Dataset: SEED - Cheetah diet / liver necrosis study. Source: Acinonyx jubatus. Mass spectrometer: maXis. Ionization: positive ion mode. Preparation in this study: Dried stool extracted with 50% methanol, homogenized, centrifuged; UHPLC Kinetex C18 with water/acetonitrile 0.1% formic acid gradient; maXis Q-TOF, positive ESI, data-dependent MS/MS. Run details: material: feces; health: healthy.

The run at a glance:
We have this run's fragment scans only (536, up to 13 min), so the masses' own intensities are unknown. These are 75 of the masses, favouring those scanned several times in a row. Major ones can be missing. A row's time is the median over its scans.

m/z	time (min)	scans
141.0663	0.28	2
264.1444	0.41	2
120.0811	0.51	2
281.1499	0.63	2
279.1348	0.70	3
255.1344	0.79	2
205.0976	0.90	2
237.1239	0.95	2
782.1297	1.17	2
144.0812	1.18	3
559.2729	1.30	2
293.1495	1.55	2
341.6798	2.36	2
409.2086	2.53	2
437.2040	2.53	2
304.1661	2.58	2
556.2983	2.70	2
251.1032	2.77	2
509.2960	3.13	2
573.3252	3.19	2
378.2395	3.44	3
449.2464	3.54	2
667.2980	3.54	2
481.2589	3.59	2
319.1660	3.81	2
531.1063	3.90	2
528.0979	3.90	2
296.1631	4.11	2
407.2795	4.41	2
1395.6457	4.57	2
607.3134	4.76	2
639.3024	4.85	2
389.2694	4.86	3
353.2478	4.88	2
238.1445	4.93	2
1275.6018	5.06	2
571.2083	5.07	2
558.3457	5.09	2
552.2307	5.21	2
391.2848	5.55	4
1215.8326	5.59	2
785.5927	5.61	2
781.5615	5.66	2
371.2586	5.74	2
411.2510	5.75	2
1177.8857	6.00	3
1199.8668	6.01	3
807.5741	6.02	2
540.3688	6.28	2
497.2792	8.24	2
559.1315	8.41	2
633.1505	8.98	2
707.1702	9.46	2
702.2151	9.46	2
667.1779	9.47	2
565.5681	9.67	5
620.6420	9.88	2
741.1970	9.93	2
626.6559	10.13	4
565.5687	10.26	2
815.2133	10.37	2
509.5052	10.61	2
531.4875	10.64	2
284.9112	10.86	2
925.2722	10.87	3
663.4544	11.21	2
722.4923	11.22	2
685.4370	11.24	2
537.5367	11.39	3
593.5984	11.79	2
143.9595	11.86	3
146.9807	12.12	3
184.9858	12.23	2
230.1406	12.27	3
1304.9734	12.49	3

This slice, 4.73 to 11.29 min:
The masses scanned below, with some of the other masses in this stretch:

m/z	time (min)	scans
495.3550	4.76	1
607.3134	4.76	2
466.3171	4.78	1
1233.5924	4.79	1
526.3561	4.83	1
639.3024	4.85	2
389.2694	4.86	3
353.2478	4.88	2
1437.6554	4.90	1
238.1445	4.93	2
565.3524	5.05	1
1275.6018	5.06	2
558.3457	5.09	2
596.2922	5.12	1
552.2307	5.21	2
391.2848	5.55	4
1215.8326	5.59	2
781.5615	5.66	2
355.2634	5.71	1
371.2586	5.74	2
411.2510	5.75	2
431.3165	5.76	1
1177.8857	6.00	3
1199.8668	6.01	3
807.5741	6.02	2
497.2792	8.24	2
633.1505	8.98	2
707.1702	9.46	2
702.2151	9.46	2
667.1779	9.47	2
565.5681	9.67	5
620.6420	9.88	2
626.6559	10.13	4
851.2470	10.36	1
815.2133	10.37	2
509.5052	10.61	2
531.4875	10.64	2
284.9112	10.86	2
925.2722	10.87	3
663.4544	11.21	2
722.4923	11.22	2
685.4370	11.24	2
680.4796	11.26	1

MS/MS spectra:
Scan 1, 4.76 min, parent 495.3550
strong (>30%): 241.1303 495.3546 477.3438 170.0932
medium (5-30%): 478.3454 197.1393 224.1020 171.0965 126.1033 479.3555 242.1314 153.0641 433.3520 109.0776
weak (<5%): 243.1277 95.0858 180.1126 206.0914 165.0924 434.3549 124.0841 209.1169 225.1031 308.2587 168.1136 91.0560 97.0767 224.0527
Ion C26H47N4O5+, likely [M+H]+ of C26H46N4O5; structure open.
Peaks:
- m/z 126.1033 C6H12N3+
- m/z 170.0932 C7H12N3O2+
- m/z 197.1393 C9H17N4O+
- m/z 241.1303 C10H17N4O3+
- m/z 477.3438 C26H45N4O4+ loss of H2O
- m/z 495.3546 C26H47N4O5+ (precursor)
Possible structures for C26H46N4O5 [M+H]+ (probability):
- CCCCCCCCCCCCCC(O)CC(=O)NCCC(=O)NC(Cc1cncn1C)C(=O)O (in silico) 6%
- Cn1cncc1CC(NC(=O)CCNC(=O)CCCCCCCCCCCCCCCO)C(=O)O (in silico) 4%
- other 90%

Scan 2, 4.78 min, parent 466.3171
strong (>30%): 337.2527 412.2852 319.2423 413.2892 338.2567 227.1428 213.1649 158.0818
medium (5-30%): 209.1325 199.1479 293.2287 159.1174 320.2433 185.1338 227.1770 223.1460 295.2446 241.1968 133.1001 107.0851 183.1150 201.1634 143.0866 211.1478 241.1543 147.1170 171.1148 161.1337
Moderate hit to glycocholic acid, CC(CCC(O)=NCC(=O)O)C1CCC2C3C(O)CC4CC(O)CCC4(C)C3CC(O)C12C; C26H43NO6 as [M+H]+. The formula is firmer than the structure.
Peaks:
- m/z 107.0851 C8H11+
- m/z 143.0866 C11H11+
- m/z 147.1170 C11H15+
- m/z 158.0818 C7H12NO3+
- m/z 159.1174 C12H15+
- m/z 161.1337 C12H17+
- m/z 185.1338 C14H17+
- m/z 199.1479 C15H19+
- m/z 201.1634 C15H21+
- m/z 209.1325 C16H17+
- m/z 211.1478 C16H19+
- m/z 213.1649 C16H21+
- m/z 227.1428 C16H19O+
- m/z 241.1968 C18H25+
- m/z 319.2423 C24H31+
- m/z 337.2527 C24H33O+
- m/z 412.2852 C26H38NO3+ loss of 3 H2O

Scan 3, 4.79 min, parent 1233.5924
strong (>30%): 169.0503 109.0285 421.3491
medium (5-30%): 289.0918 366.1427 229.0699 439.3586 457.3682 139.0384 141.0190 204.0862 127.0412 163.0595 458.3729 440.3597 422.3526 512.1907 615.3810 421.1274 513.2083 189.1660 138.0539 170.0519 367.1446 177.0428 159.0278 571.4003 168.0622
Ion C59H93O27+, likely [M+H]+ of C59H92O27; structure open. Likely class: Organooxygen compounds.
Peaks:
- m/z 109.0285 C6H5O2+
- m/z 141.0190 C6H5O4+
- m/z 169.0503 C8H9O4+
- m/z 289.0918 C12H17O8+
- m/z 366.1427 C29H18+•
- m/z 421.1274 C24H21O7+
- m/z 421.3491 C30H45O+
- m/z 439.3586 C30H47O2+
- m/z 457.3682 C30H49O3+
- m/z 513.2083 C35H29O4+
Possible structures for C59H92O27 [M+H]+ (probability):
- CC(=O)OCC1OC(OC2C(O)COC(OC3C(O)C(C)(C)CC4C5=CCC6C7(C)CCC(OC8OC(C(=O)O)C(O)C(O)C8OC8OC(CO)C(O)C(O)C8O)C(C)(CO)C7CCC6(C)C5(C)CCC43C)C2O)C(O)C(OC(C)=O)C1OC(C)=O (in silico) 12%
- CC(=O)OCC1OC(OC2C(O)COC(OC3C(O)C(C)(C)CC4C5=CCC6C7(C)CCC(OC8OC(C(=O)O)C(O)C(O)C8OC8OC(CO)C(O)C(O)C8O)C(C)(CO)C7CCC6(C)C5(C)CCC43C)C2O)C(OC(C)=O)C(OC(C)=O)C1O (in silico) 5%
- other 83%

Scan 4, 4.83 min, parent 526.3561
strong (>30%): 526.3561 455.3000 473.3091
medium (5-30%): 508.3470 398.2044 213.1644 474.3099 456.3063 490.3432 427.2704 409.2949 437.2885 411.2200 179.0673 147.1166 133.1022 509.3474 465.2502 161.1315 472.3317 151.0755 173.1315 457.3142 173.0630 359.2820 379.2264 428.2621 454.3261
[M+H]+ of C29H51NO5S; a weak lead is CSCCC(NCCCC(C)C1CCC2C3C(O)CC4CC(O)CCC4(C)C3CC(O)C12C)C(=O)O or something close to it.
Peaks:
- m/z 133.1022 C10H13+
- m/z 147.1166 C11H15+
- m/z 151.0755 C9H11O2+
- m/z 173.0630 C8H13O2S+
- m/z 213.1644 C16H21+
- m/z 359.2820 C20H39O5+
- m/z 411.2200 C22H35O5S+
- m/z 427.2704 C27H39O2S+
- m/z 428.2621 C26H38NO2S+
- m/z 437.2885 C29H41OS+
- m/z 455.3000 C29H43O2S+
- m/z 473.3091 C29H45O3S+ loss of 2 H2O + NH3
- m/z 508.3470 C29H50NO4S+ loss of H2O
- m/z 526.3561 C29H52NO5S+ (precursor)

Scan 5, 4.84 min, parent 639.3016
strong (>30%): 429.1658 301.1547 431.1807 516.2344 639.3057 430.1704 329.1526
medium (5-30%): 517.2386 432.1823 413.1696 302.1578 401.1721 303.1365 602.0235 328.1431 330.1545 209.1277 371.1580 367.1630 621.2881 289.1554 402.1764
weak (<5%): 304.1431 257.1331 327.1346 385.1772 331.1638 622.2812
Level 4: C35H36F2N8O2 | [M+H]+.
Peaks:
- m/z 289.1554 C9H18FN8O2+
- m/z 327.1346 C19H15N6+
- m/z 621.2881 C35H35F2N8O+ loss of H2O
- m/z 639.3057 C35H37F2N8O2+ (precursor)

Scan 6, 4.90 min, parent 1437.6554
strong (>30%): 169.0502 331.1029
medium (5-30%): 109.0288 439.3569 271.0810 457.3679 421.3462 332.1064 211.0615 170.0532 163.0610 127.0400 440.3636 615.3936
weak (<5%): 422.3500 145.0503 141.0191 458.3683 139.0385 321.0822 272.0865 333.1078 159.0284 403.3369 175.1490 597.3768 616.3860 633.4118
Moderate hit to soyasaponin Ab, CC(=O)OCC1OC(OC2C(O)COC(OC3C(O)C(C)(C)CC4C5=CCC6C7(C)CCC(OC8OC(C(=O)O)C(O)C(O)C8OC8OC(CO)C(O)C(O)C8OC8OC(CO)C(O)C(O)C8O)C(C)(CO)C7CCC6(C)C5(C)CCC43C)C2O)C(OC(C)=O)C(OC(C)=O)C1OC(C)=O; C67H104O33 as [M+H]+. The formula is firmer than the structure.

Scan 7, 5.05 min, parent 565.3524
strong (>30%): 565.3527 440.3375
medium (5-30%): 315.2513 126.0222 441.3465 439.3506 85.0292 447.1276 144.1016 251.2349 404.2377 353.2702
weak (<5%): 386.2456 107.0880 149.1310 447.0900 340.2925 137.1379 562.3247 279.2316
Ion C27H53N2O8S+, likely [M+H]+ of C27H52N2O8S; structure open. Likely class: Fatty Acyls.
Peaks:
- m/z 85.0292 C4H5O2+
- m/z 126.0222 C2H8NO3S+
- m/z 144.1016 C7H14NO2+
- m/z 279.2316 C18H31O2+
- m/z 353.2702 C21H37O4+
- m/z 440.3375 C25H46NO5+
- m/z 565.3527 C27H53N2O8S+ (precursor)
Possible structures for C27H52N2O8S [M+H]+ (probability):
- C[N+](C)(C)CC(CC(=O)[O-])OC(=O)CCCCCCCCCCCCCCCCC(=O)NCCS(=O)(=O)O (in silico) 22%
- other 78%

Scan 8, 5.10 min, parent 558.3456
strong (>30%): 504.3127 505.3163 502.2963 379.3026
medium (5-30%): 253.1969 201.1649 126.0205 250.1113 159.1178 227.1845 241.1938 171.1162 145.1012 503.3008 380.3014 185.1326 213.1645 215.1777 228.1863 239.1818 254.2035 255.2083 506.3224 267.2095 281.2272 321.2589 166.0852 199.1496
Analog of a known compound (CC(CCC(O)C(C)C(=O)NCCS(=O)(=O)O)C1CCC2C3C(O)CC4CC(O)CCC4(C)C3CC(O)C12C); mass difference -15.9949, -O. (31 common, 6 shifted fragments) Ion C29H52NO7S+, neutral C29H51NO7S. Reads as one oxygen fewer (a deoxy form). The scaffold is a hypothesis.
Peaks:
- m/z 145.1012 C11H13+
- m/z 159.1178 C12H15+
- m/z 185.1326 C14H17+
- m/z 199.1496 C15H19+
- m/z 201.1649 C15H21+
- m/z 213.1645 C16H21+
- m/z 227.1845 C14H27S+
- m/z 250.1113 C10H20NO4S+
- m/z 253.1969 C19H25+
- m/z 254.2035 C19H26+•
- m/z 281.2272 C21H29+
- m/z 502.2963 C26H46O7S+•

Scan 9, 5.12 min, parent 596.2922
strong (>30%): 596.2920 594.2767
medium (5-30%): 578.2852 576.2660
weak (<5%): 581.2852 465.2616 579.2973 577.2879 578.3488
Best ion formula, uncertain: C26H46NO14+. This scan alone may not settle the call.

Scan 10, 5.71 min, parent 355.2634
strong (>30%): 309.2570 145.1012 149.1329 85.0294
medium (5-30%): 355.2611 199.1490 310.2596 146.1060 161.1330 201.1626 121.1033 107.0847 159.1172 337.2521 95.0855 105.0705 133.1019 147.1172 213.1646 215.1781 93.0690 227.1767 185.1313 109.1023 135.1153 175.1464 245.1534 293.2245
Ion formula C24H35O2+; adduct and structure open. Possibly formed in the source.
Peaks:
- m/z 85.0294 C4H5O2+
- m/z 95.0855 C7H11+
- m/z 105.0705 C8H9+
- m/z 109.1023 C8H13+
- m/z 133.1019 C10H13+
- m/z 145.1012 C11H13+
- m/z 147.1172 C11H15+
- m/z 149.1329 C11H17+
- m/z 159.1172 C12H15+
- m/z 161.1330 C12H17+
- m/z 199.1490 C15H19+
- m/z 213.1646 C16H21+
- m/z 245.1534 C16H21O2+
- m/z 309.2570 C23H33+ loss of CH2O2
- m/z 337.2521 C24H33O+ loss of H2O
- m/z 355.2611 C24H35O2+ (precursor)

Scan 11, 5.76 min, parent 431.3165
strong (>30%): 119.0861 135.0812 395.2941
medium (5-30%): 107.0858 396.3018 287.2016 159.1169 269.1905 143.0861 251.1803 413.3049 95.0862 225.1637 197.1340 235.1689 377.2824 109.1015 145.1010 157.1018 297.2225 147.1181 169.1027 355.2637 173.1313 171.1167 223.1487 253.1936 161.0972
Ion formula C27H43O4+; adduct and structure open. Likely class: Steroids and steroid derivatives.
Peaks:
- m/z 95.0862 C7H11+
- m/z 107.0858 C8H11+
- m/z 109.1015 C8H13+
- m/z 119.0861 C9H11+
- m/z 135.0812 C9H11O+
- m/z 143.0861 C11H11+
- m/z 145.1010 C11H13+
- m/z 147.1181 C11H15+
- m/z 157.1018 C12H13+
- m/z 159.1169 C12H15+
- m/z 161.0972 C11H13O+
- m/z 169.1027 C13H13+
- m/z 171.1167 C13H15+
- m/z 197.1340 C15H17+
- m/z 223.1487 C17H19+
- m/z 225.1637 C17H21+
- m/z 235.1689 C15H23O2+
- m/z 269.1905 C19H25O+
- m/z 287.2016 C19H27O2+
- m/z 297.2225 C21H29O+
- m/z 355.2637 C24H35O2+ loss of C3H8O2
- m/z 395.2941 C27H39O2+ loss of 2 H2O
- m/z 396.3018 C27H40O2+•
- m/z 413.3049 C27H41O3+ loss of H2O

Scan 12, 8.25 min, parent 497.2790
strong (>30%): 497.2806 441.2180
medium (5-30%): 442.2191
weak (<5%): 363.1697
[M+Na]+ of C28H43O4P; best candidate, uncertain: bis(2,4-ditert-butylphenyl) hydrogen phosphate, CC(C)(C)c1ccc(OP(=O)(O)Oc2ccc(C(C)(C)C)cc2C(C)(C)C)c(C(C)(C)C)c1. This ion alone may not settle the call.
Peaks:
- m/z 363.1697 C18H29NaO4P+
- m/z 441.2180 C24H35NaO4P+ loss of C4H8
- m/z 497.2806 C28H43NaO4P+ (precursor)

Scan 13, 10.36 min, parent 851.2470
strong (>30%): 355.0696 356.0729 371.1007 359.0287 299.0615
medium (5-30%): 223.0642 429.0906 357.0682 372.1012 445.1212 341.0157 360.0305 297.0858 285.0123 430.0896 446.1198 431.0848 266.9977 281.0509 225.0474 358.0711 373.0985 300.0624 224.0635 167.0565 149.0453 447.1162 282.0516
Reads as siloxane background ion.

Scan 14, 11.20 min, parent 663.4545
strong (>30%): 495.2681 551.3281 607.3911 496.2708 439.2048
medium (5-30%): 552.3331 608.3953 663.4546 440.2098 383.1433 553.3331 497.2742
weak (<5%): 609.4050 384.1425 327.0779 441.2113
Tris(2,4-di-tert-butylphenyl)phosphate, C42H63O4P, [M+H]+, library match (level 2). SMILES CC(C)(C)c1ccc(OP(=O)(Oc2ccc(C(C)(C)C)cc2C(C)(C)C)Oc2ccc(C(C)(C)C)cc2C(C)(C)C)c(C(C)(C)C)c1.
Peaks:
- m/z 327.0779 C18H16O4P+
- m/z 383.1433 C22H24O4P+
- m/z 439.2048 C26H32O4P+
- m/z 495.2681 C30H40O4P+
- m/z 551.3281 C34H48O4P+
- m/z 607.3911 C38H56O4P+ loss of C4H8
- m/z 663.4546 C42H64O4P+ (precursor)

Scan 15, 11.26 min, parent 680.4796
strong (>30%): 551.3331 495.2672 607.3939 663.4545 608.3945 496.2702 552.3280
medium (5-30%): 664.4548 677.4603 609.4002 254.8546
Appears at about the same time as scan 14, and the two masses fit one molecule, C42H63O4P, as [M+H]+ there and [M+NH4]+ here. The ion is then C42H67NO4P+.
Peaks:
- m/z 495.2672 C30H40O4P+
- m/z 551.3331 C34H48O4P+
- m/z 552.3280 C33H47NO4P+
- m/z 607.3939 C38H56O4P+ loss of C4H11N
- m/z 663.4545 C42H64O4P+ loss of NH3
- m/z 664.4548 C41H63NO4P+ loss of CH4

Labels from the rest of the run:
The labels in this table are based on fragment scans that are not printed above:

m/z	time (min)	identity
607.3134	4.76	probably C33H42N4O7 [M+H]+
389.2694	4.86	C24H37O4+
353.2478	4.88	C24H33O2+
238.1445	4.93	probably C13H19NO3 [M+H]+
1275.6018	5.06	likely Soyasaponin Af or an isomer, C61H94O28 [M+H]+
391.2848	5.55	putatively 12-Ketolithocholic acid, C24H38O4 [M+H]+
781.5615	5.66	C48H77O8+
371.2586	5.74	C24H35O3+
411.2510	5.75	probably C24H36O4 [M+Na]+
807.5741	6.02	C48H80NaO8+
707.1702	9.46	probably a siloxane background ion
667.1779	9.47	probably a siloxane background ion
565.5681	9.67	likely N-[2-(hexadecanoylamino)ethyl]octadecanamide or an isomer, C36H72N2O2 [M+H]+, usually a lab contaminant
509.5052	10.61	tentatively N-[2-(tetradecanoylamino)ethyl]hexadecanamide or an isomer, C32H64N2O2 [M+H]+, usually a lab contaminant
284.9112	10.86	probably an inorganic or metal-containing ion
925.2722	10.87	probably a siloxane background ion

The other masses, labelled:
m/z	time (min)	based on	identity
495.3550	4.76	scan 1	probably C26H46N4O5 [M+H]+
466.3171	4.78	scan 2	tentatively glycocholic acid or an isomer, C26H43NO6 [M+H]+
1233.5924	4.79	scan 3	probably C59H92O27 [M+H]+
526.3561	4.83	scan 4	tentatively CSCCC(NCCCC(C)C1CCC2C3C(O)CC4CC(O)CCC4(C)C3CC(O)C12C)C(=O)O or an isomer, C29H51NO5S [M+H]+
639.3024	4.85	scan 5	probably C35H36F2N8O2 [M+H]+
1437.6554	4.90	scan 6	tentatively soyasaponin Ab or an isomer, C67H104O33 [M+H]+
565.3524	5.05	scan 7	probably C27H52N2O8S [M+H]+
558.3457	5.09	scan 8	C29H52NO7S+
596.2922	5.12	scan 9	tentatively C26H46NO14+
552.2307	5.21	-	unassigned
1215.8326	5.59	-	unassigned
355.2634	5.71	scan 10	C24H35O2+
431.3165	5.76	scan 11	C27H43O4+
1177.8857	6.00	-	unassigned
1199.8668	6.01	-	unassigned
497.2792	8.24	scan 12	tentatively bis(2,4-ditert-butylphenyl) hydrogen phosphate, C28H43O4P [M+Na]+, usually a lab contaminant
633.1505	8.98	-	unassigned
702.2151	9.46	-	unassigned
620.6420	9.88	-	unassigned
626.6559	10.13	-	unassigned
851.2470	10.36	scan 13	probably a siloxane background ion
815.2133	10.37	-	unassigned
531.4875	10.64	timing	probably [M+Na]+ of the molecule that gives 509.5052 (C32H64N2O2), usually a lab contaminant
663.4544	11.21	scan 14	putatively Tris(2,4-di-tert-butylphenyl)phosphate, C42H63O4P [M+H]+, usually a lab contaminant
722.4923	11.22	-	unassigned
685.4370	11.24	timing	probably [M+Na]+ of the molecule that gives 663.4544 (putatively Tris(2,4-di-tert-butylphenyl)phosphate), usually a lab contaminant
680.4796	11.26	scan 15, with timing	probably [M+NH4]+ of the molecule that gives 663.4544 (putatively Tris(2,4-di-tert-butylphenyl)phosphate), usually a lab contaminant

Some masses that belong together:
- At 10.61 min, 2 masses probably come from one molecule, tentatively N-[2-(tetradecanoylamino)ethyl]hexadecanamide or an isomer (C32H64N2O2), usually a lab contaminant: 509.5052 [M+H]+ and 531.4875 [M+Na]+.
- At 11.21 min, 3 masses probably come from one molecule, putatively Tris(2,4-di-tert-butylphenyl)phosphate (C42H63O4P), usually a lab contaminant: 663.4544 [M+H]+, 685.4370 [M+Na]+ and 680.4796 [M+NH4]+.